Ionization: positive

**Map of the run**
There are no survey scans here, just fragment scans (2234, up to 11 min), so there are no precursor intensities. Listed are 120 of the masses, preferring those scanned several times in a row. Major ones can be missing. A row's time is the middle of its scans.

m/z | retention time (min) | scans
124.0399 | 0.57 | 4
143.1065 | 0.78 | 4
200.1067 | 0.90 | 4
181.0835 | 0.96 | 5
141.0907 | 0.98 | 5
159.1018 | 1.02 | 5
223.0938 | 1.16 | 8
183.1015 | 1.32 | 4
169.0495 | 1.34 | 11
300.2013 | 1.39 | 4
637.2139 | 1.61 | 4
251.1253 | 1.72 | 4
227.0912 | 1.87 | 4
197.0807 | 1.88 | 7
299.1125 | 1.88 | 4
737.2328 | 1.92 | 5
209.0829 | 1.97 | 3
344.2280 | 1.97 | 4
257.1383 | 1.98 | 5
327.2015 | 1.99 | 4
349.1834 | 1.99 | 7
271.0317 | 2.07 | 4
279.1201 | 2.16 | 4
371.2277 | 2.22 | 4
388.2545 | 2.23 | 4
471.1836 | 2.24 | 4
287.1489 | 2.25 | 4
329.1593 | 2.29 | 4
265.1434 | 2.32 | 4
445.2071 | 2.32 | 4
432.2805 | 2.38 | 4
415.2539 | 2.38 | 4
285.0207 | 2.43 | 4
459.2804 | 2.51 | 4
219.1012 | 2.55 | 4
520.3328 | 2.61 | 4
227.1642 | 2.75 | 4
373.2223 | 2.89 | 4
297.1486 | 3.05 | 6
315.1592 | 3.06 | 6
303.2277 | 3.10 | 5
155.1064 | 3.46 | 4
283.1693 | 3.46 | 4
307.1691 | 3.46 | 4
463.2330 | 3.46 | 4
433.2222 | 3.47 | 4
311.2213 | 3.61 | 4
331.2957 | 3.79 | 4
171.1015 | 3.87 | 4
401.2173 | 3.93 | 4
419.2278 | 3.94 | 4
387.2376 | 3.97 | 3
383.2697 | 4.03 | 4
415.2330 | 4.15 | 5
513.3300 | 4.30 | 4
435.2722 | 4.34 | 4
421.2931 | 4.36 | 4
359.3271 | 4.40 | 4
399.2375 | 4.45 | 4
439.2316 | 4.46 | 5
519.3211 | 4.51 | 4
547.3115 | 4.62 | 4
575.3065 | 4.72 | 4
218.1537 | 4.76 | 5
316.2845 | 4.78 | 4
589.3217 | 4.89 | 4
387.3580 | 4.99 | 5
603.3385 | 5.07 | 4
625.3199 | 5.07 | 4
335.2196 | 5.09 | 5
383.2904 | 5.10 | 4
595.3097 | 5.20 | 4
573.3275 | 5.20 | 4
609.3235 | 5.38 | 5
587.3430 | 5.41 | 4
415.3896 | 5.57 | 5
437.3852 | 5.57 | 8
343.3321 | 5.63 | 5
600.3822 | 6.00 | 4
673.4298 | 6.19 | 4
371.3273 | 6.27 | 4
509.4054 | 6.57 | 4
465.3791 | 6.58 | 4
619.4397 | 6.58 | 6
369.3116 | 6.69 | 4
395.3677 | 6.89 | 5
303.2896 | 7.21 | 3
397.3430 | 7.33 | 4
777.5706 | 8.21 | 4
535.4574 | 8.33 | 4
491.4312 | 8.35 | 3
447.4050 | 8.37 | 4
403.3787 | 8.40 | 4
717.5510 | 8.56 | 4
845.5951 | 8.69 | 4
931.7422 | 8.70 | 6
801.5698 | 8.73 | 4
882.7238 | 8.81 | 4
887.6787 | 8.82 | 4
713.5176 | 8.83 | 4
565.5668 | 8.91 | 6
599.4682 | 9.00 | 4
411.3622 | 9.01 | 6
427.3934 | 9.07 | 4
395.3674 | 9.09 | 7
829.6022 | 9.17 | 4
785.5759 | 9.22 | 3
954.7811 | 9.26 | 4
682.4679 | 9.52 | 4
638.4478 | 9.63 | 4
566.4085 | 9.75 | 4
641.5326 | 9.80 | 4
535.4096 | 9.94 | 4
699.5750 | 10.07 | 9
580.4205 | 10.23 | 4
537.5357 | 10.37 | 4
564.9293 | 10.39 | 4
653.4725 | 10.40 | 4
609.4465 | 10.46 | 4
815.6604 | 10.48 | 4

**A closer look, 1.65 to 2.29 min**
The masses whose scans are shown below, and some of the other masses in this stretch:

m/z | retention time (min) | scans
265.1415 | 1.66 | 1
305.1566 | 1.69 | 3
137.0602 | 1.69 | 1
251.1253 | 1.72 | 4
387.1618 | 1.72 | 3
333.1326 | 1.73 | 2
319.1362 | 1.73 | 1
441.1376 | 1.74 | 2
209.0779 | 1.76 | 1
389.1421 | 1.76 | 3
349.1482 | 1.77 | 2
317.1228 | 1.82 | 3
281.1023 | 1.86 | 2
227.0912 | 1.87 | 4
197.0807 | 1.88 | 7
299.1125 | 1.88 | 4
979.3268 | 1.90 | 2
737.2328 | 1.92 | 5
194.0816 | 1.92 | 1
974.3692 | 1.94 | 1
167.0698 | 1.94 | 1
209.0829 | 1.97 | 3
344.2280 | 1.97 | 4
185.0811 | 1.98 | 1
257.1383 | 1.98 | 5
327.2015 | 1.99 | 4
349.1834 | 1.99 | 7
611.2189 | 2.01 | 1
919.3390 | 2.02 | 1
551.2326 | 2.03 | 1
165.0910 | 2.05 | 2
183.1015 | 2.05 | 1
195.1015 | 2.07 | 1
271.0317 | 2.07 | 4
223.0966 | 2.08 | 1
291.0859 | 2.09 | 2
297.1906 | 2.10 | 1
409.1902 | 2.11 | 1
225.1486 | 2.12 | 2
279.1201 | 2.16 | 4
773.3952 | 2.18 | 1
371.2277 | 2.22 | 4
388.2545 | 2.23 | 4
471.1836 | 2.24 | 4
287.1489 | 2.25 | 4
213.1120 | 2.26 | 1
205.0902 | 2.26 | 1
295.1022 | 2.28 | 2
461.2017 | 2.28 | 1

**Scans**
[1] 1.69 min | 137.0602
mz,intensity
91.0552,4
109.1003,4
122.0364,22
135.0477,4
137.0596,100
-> C8H9O2+; most likely C8H8O2 as [M+H]+. No structure assigned. A better scan would help confirm this.
Assigned peaks:
  m/z 137.0596 precursor
  m/z 122.0364 C7H6O2+•

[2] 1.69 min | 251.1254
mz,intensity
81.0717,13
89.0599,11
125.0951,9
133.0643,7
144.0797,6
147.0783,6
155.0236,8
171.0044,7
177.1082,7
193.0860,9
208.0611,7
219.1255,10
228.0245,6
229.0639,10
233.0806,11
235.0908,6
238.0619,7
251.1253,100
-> Best ion formula, uncertain: C12H20NaO4+. A better scan would help confirm this.

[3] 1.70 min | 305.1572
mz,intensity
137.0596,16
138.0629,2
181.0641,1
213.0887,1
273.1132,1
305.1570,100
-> [M+Na]+ of C12H26O7; best candidate, uncertain: Hexaethylene glycol, OCCOCCOCCOCCOCCOCCO. Another ion of the same compound would help confirm this.
Assigned peaks:
  m/z 305.1570 precursor
  m/z 137.0596 C8H9O2+

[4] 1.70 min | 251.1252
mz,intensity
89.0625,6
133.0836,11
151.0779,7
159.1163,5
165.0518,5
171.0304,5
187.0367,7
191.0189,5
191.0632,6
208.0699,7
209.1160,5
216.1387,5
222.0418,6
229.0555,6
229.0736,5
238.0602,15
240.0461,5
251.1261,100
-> Best ion formula, uncertain: C12H20NaO4+. A better scan would help confirm this.

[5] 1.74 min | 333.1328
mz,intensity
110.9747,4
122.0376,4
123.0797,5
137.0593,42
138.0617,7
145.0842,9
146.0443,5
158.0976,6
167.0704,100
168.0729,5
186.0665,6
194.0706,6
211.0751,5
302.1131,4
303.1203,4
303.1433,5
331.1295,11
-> Best ion formula, uncertain: C18H21O6+.
Assigned peaks:
  m/z 211.0751 C14H11O2+
  m/z 167.0704 C9H11O3+
  m/z 137.0593 C8H9O2+
  m/z 123.0797 C8H11O+

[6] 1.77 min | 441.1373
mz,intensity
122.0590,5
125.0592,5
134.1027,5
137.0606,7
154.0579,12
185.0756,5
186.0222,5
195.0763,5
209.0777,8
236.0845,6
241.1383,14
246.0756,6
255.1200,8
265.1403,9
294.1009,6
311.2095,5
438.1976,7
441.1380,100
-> No annotation.

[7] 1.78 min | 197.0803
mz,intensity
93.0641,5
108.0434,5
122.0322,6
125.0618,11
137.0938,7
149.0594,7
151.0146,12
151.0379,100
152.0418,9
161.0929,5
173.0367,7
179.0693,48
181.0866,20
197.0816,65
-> C10H13O4+; most likely C10H12O4 as [M+H]+. No structure assigned. Class: Organooxygen compounds. A better scan would help confirm this.
Assigned peaks:
  m/z 197.0816 precursor
  m/z 179.0693 C10H11O3+ (loss of H2O)
  m/z 151.0379 C8H7O3+ (loss of C2H6O)
  m/z 149.0594 C9H9O2+ (loss of CH4O2)
Possible structures for C10H12O4 [M+H]+ (probability):
  beta-Hydroxypropiovanillone, COc1cc(C(=O)CCO)ccc1O, p=0.11
  none of these, p=0.89

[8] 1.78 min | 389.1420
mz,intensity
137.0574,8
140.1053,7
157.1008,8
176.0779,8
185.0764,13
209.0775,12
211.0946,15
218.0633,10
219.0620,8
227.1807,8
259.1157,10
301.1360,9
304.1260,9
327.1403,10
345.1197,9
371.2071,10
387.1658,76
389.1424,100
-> Mass differences fit C6H12O6 to 209.0775. Small ions: 157.1008 C12H13+.

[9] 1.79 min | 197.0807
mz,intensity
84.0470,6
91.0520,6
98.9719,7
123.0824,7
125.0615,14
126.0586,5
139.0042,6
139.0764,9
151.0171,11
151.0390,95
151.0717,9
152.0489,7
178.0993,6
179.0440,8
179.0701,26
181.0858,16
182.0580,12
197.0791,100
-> C10H13O4+; most likely C10H12O4 as [M+H]+. No structure assigned.
Assigned peaks:
  m/z 197.0791 precursor
  m/z 182.0580 C9H10O4+•
  m/z 179.0701 C10H11O3+ (loss of H2O)
  m/z 151.0390 C8H7O3+ (loss of C2H6O)
Possible structures for C10H12O4 [M+H]+ (probability):
  6-(1-hydroxypropan-2-yl)-1,3-benzodioxol-5-ol, CC(CO)c1cc2c(cc1O)OCO2, p=0.14
  7-(2-hydroxypropyl)-1,3-benzodioxol-5-ol, CC(O)Cc1cc(O)cc2c1OCO2, p=0.04
  none of these, p=0.82

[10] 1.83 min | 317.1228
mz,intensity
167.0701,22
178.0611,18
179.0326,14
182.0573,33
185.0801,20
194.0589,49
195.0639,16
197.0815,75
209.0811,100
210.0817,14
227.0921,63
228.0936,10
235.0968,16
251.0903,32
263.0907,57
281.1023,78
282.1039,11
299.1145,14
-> C14H21O8+; most likely C14H20O8 as [M+H]+. No structure assigned.
Assigned peaks:
  m/z 281.1023 C14H17O6+ (loss of 2 H2O)
  m/z 263.0907 C14H15O5+ (loss of 3 H2O)
  m/z 251.0903 C13H15O5+
  m/z 235.0968 C13H15O4+
  m/z 227.0921 C11H15O5+ (loss of C3H6O3)
  m/z 209.0811 C11H13O4+
  m/z 197.0815 C10H13O4+
  m/z 185.0801 C9H13O4+
  m/z 182.0573 C9H10O4+•
  m/z 167.0701 C9H11O3+

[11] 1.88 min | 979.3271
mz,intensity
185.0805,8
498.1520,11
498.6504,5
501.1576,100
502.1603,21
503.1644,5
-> The ion is C40H60NaO26+.
Assigned peaks:
  m/z 498.1520 C26H26O10+•
  m/z 185.0805 C9H13O4+

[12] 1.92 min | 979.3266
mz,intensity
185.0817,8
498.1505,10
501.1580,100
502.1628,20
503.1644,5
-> The ion is C40H60NaO26+.

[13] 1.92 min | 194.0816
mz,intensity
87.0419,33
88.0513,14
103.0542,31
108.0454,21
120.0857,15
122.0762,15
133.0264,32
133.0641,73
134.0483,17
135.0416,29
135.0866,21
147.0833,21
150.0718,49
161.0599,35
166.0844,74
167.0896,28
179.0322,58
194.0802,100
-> Best ion formula, uncertain: C10H12NO3+.

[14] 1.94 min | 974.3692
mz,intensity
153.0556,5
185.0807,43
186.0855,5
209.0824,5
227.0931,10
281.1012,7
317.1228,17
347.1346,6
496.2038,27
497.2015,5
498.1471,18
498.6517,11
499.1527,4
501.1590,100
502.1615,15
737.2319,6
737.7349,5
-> Tentatively Kelampayoside A, COc1cc(OC2OC(COC3OCC(O)(CO)C3O)C(O)C(O)C2O)cc(OC)c1OC or a related isomer (C20H30O13, [2M+NH4]+). Another ion of the same compound would help confirm this.
Assigned peaks:
  m/z 737.2319 C27H45O23+
  m/z 501.1590 C22H29O13+
  m/z 498.1471 C36H20NO2+
  m/z 497.2015 C24H33O11+
  m/z 347.1346 C15H23O9+
  m/z 317.1228 C14H21O8+
  m/z 281.1012 C14H17O6+
  m/z 185.0807 C9H13O4+

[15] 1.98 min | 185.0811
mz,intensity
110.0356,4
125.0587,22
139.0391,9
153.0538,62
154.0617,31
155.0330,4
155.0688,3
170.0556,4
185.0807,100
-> [M+H]+, C9H12O4, COc1cc(O)cc(OC)c1OC, 3,4,5-Trimethoxyphenol [level 2] A positional isomer or stereoisomer could give the same spectrum. Compound class: Benzenoids > Phenols.
Assigned peaks:
  m/z 185.0807 precursor
  m/z 155.0330 C7H7O4+ (loss of C2H6)
  m/z 154.0617 C8H10O3+•
  m/z 153.0538 C8H9O3+ (loss of CH4O)
  m/z 139.0391 C7H7O3+ (loss of C2H6O)
  m/z 125.0587 C7H9O2+ (loss of C2H4O2)

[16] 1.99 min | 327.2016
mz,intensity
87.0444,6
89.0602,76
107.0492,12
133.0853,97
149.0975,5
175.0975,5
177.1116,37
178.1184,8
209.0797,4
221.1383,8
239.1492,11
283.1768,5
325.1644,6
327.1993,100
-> heptaethylene glycol, OCCOCCOCCOCCOCCOCCOCCO; C14H30O8, [M+H]+. No standard was run. Class: Organooxygen compounds.
Assigned peaks:
  m/z 327.1993 precursor
  m/z 239.1492 C10H23O6+ (*OCCOCCOCCOCCOCCO)
  m/z 221.1383 C10H21O5+ (*CCOCCOCCOCCOCCO)
  m/z 133.0853 C6H13O3+ (*CCOCCOCCO)
  m/z 107.0492 C7H7O+
  m/z 89.0602 C4H9O2+ (*CCOCCO)
  m/z 87.0444 C4H7O2+
Possible structures for C14H30O8 [M+H]+ (probability):
  heptaethylene glycol, OCCOCCOCCOCCOCCOCCOCCO, p=0.92
  none of these, p=0.08

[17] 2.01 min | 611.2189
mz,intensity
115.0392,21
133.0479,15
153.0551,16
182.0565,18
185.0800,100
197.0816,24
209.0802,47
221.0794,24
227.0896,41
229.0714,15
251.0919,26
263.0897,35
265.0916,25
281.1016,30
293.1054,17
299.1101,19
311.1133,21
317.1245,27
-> C25H39O17+; most likely C25H38O17 as [M+H]+. No structure assigned.
Assigned peaks:
  m/z 311.1133 C15H19O7+
  m/z 281.1016 C14H17O6+
  m/z 265.0916 C10H17O8+
  m/z 251.0919 C13H15O5+
  m/z 209.0802 C11H13O4+
  m/z 197.0816 C10H13O4+
  m/z 185.0800 C9H13O4+
  m/z 182.0565 C9H10O4+•
  m/z 153.0551 C8H9O3+
  m/z 115.0392 C5H7O3+
Possible structures for C25H38O17 [M+H]+ (probability):
  COc1cc(OC2OC(COC3OCC(O)(CO)C3O)C(O)C(O)C2OC2OCC(O)(CO)C2O)cc(OC)c1OC, p=0.07
  COc1cc(OC2OC(COC3OC(COC4OCC(O)C(O)C4O)C(O)C3O)C(O)C(O)C2O)cc(OC)c1OC (in silico), p=0.04
  none of these, p=0.89

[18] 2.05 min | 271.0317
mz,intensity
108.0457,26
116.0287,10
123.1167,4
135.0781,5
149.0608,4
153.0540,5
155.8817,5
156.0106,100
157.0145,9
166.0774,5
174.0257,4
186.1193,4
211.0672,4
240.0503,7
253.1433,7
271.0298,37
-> sulfamethizole, Cc1nnc(NS(=O)(=O)c2ccc(N)cc2)s1; C9H10N4O2S2, [M+H]+. No standard was run. Class: Benzene and substituted derivatives.
Assigned peaks:
  m/z 271.0298 precursor
  m/z 156.0106 C6H6NO2S+ (*S(=O)(=O)c1ccc(N)cc1)
Possible structures for C9H10N4O2S2 [M+H]+ (probability):
  sulfamethizole, Cc1nnc(NS(=O)(=O)c2ccc(N)cc2)s1, p=1.00
  none of these, p=0.00

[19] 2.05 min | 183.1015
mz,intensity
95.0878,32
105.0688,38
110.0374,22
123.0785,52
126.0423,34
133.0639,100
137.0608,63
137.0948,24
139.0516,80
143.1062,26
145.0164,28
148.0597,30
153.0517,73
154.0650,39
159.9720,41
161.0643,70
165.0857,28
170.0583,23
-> C10H15O3+; most likely C10H14O3 as [M+H]+. No structure assigned.

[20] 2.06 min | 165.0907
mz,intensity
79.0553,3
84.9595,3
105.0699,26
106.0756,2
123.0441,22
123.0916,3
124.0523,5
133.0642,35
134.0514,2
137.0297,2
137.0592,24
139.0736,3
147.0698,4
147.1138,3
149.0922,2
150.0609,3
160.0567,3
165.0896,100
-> Best ion formula, uncertain: C10H13O2+. A better scan would help confirm this.
Assigned peaks:
  m/z 165.0896 precursor
  m/z 137.0592 C8H9O2+ (loss of C2H4)
  m/z 133.0642 C9H9O+ (loss of CH4O)
  m/z 124.0523 C7H8O2+•
  m/z 123.0441 C7H7O2+ (loss of C3H6)
  m/z 105.0699 C8H9+ (loss of C2H4O2)

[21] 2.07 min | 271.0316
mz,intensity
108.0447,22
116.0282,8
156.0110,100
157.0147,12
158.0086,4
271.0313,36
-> Formula C9H10N4O2S2, ion [M+H]+. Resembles sulfamethizole (Cc1nnc(NS(=O)(=O)c2ccc(N)cc2)s1) but not peak for peak; possibly an isomer. Belongs to Benzenoids / Benzene and substituted derivatives.
Assigned peaks:
  m/z 271.0313 precursor
  m/z 158.0086 C6H8NS2+
  m/z 156.0110 C6H6NO2S+
  m/z 116.0282 C3H6N3S+
  m/z 108.0447 C6H6NO+

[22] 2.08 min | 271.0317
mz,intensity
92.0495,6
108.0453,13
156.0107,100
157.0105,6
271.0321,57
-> Level 2: sulfamethizole | C9H10N4O2S2 | [M+H]+ | Cc1nnc(NS(=O)(=O)c2ccc(N)cc2)s1 Stereochemistry is not determined. (Benzenoids > Benzene and substituted derivatives).
Assigned peaks:
  m/z 271.0321 precursor
  m/z 156.0107 C6H6NO2S+ (*S(=O)(=O)c1ccc(N)cc1)
  m/z 92.0495 C6H6N+ (*c1ccc(N)cc1)

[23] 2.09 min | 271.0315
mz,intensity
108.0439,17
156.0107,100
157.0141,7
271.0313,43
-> Neutral formula C9H10N4O2S2 ([M+H]+); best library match sulfamethizole, SMILES Cc1nnc(NS(=O)(=O)c2ccc(N)cc2)s1. No standard was run, so an isomer is possible. Compound class: Benzene and substituted derivatives.
Assigned peaks:
  m/z 271.0313 precursor
  m/z 156.0107 C6H6NO2S+ (*S(=O)(=O)c1ccc(N)cc1)
  m/z 108.0439 C6H6NO+

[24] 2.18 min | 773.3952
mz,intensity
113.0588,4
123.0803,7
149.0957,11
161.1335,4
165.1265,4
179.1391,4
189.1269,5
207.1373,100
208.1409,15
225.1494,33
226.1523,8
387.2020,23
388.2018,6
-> The ion is C38H61O16+.
Assigned peaks:
  m/z 387.2020 C19H31O8+
  m/z 207.1373 C13H19O2+
  m/z 189.1269 C13H17O+
  m/z 165.1265 C11H17O+
  m/z 149.0957 C10H13O+
  m/z 123.0803 C8H11O+
  m/z 113.0588 C6H9O2+
Possible structures for C19H30O8 [2M+H]+ (probability):
  CC1=C(C=CC(C)O)C(C)(C)CC(OC2OC(CO)C(O)C(O)C2O)C1=O (in silico), p=0.13
  Apocynoside I, CC(O)C=CC1C(COC2OC(CO)C(O)C(O)C2O)=CC(=O)CC1(C)C, p=0.05
  CC1=CC(=O)CC(C)(C)C1=CC(O)C(C)OC1OC(CO)C(O)C(O)C1O, p=0.04
  CC1=C(C=CC(C)OC2OC(CO)C(O)C(O)C2O)C(C)(C)CC(O)C1=O, p=0.04
  none of these, p=0.74

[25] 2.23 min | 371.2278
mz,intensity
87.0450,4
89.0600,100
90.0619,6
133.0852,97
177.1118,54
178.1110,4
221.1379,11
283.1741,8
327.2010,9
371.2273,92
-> The ion is C16H35O9+. Class: Organooxygen compounds.
Assigned peaks:
  m/z 371.2273 precursor
  m/z 327.2010 C14H31O8+ (loss of C2H4O)
  m/z 283.1741 C12H27O7+ (loss of C4H8O2)
  m/z 221.1379 C10H21O5+
  m/z 133.0852 C6H13O3+
  m/z 89.0600 C4H9O2+

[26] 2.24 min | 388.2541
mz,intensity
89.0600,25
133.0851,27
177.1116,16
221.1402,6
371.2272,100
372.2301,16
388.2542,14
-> Octaethylene glycol, OCCOCCOCCOCCOCCOCCOCCOCCO; C16H34O9, [M+NH4]+. No standard was run. Class: Organooxygen compounds.
Assigned peaks:
  m/z 388.2542 precursor
  m/z 371.2272 C16H35O9+ (loss of NH3)
  m/z 133.0851 C6H13O3+ (*CCOCCOCCO)
  m/z 89.0600 C4H9O2+ (*CCOCCO)
Possible structures for C16H34O9 [M+NH4]+ (probability):
  Octaethylene glycol, OCCOCCOCCOCCOCCOCCOCCOCCO, p=0.90
  none of these, p=0.10

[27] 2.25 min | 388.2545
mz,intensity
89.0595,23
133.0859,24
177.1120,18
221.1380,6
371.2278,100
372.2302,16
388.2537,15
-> Octaethylene glycol, OCCOCCOCCOCCOCCOCCOCCOCCO; C16H34O9, [M+NH4]+. No standard was run. Class: Organooxygen compounds.
Assigned peaks:
  m/z 388.2537 precursor
  m/z 371.2278 C16H35O9+ (loss of NH3)
  m/z 133.0859 C6H13O3+ (*CCOCCOCCO)
  m/z 89.0595 C4H9O2+ (*CCOCCO)
Possible structures for C16H34O9 [M+NH4]+ (probability):
  Octaethylene glycol, OCCOCCOCCOCCOCCOCCOCCOCCO, p=0.90
  none of these, p=0.10

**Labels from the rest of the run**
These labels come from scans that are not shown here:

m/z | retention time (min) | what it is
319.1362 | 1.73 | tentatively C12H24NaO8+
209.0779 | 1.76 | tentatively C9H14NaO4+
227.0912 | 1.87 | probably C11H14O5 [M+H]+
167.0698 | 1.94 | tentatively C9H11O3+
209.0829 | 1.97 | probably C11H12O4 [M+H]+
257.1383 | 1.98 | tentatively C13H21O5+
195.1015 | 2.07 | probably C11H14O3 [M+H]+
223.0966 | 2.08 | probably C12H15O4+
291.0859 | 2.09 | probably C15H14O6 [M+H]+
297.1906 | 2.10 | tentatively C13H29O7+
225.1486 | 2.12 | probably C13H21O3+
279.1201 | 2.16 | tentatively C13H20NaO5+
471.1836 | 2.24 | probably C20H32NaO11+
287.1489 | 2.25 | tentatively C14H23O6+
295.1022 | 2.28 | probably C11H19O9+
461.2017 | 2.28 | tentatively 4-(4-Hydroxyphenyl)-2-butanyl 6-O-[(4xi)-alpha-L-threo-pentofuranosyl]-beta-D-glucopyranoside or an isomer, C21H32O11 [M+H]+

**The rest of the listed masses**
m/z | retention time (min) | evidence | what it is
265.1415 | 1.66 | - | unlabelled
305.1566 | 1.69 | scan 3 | tentatively Hexaethylene glycol, C12H26O7 [M+Na]+, usually a lab contaminant
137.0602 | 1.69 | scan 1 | probably C8H8O2 [M+H]+
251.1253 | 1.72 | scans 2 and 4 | tentatively C12H20NaO4+
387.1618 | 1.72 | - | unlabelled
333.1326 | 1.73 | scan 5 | tentatively C18H21O6+
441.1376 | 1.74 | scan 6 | unlabelled
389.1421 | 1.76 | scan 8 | unlabelled
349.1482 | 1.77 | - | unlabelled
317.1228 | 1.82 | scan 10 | probably C14H20O8 [M+H]+
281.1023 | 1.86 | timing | probably [M+H-2H2O]+ of the molecule that gives 317.1228 (C14H20O8)
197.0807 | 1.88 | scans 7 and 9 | probably C10H12O4 [M+H]+
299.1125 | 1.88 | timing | probably [M+H-H2O]+ of the molecule that gives 317.1228 (C14H20O8)
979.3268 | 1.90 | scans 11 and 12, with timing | probably [2M+Na]+ of the molecule that gives 974.3692 (tentatively Kelampayoside A or an isomer)
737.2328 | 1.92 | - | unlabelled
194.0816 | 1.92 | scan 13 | tentatively C10H12NO3+
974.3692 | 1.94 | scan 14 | tentatively Kelampayoside A or an isomer, C20H30O13 [2M+NH4]+
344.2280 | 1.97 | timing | probably [M+NH4]+ of the molecule that gives 327.2015 (heptaethylene glycol), usually a lab contaminant
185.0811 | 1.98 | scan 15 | putatively 3,4,5-Trimethoxyphenol, C9H12O4 [M+H]+
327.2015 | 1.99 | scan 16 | heptaethylene glycol, C14H30O8 [M+H]+, usually a lab contaminant
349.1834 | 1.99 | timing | probably [M+Na]+ of the molecule that gives 327.2015 (heptaethylene glycol), usually a lab contaminant
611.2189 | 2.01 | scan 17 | probably C25H38O17 [M+H]+
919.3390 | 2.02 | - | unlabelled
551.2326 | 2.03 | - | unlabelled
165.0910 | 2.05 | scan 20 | tentatively C10H13O2+
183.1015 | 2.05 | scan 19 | probably C10H14O3 [M+H]+
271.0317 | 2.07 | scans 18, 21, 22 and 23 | sulfamethizole, C9H10N4O2S2 [M+H]+, often an added standard
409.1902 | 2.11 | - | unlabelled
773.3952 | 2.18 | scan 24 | C38H61O16+
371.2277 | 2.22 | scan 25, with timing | probably [M+H]+ of the molecule that gives 388.2545 (Octaethylene glycol), usually a lab contaminant
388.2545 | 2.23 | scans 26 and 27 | Octaethylene glycol, C16H34O9 [M+NH4]+, usually a lab contaminant
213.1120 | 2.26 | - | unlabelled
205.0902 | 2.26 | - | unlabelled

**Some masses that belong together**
- At 1.82 min, 3 masses probably come from one molecule, C14H20O8: 317.1228 [M+H]+, 299.1125 [M+H-H2O]+ and 281.1023 [M+H-2H2O]+.
- At 1.94 min, 2 masses probably come from one molecule, tentatively Kelampayoside A or an isomer (C20H30O13): 974.3692 [2M+NH4]+ and 979.3268 [2M+Na]+.
- At 1.99 min, 3 masses probably come from one molecule, heptaethylene glycol (C14H30O8), usually a lab contaminant: 327.2015 [M+H]+, 349.1834 [M+Na]+ and 344.2280 [M+NH4]+.
- At 2.23 min, 2 masses probably come from one molecule, Octaethylene glycol (C16H34O9), usually a lab contaminant: 388.2545 [M+NH4]+ and 371.2277 [M+H]+.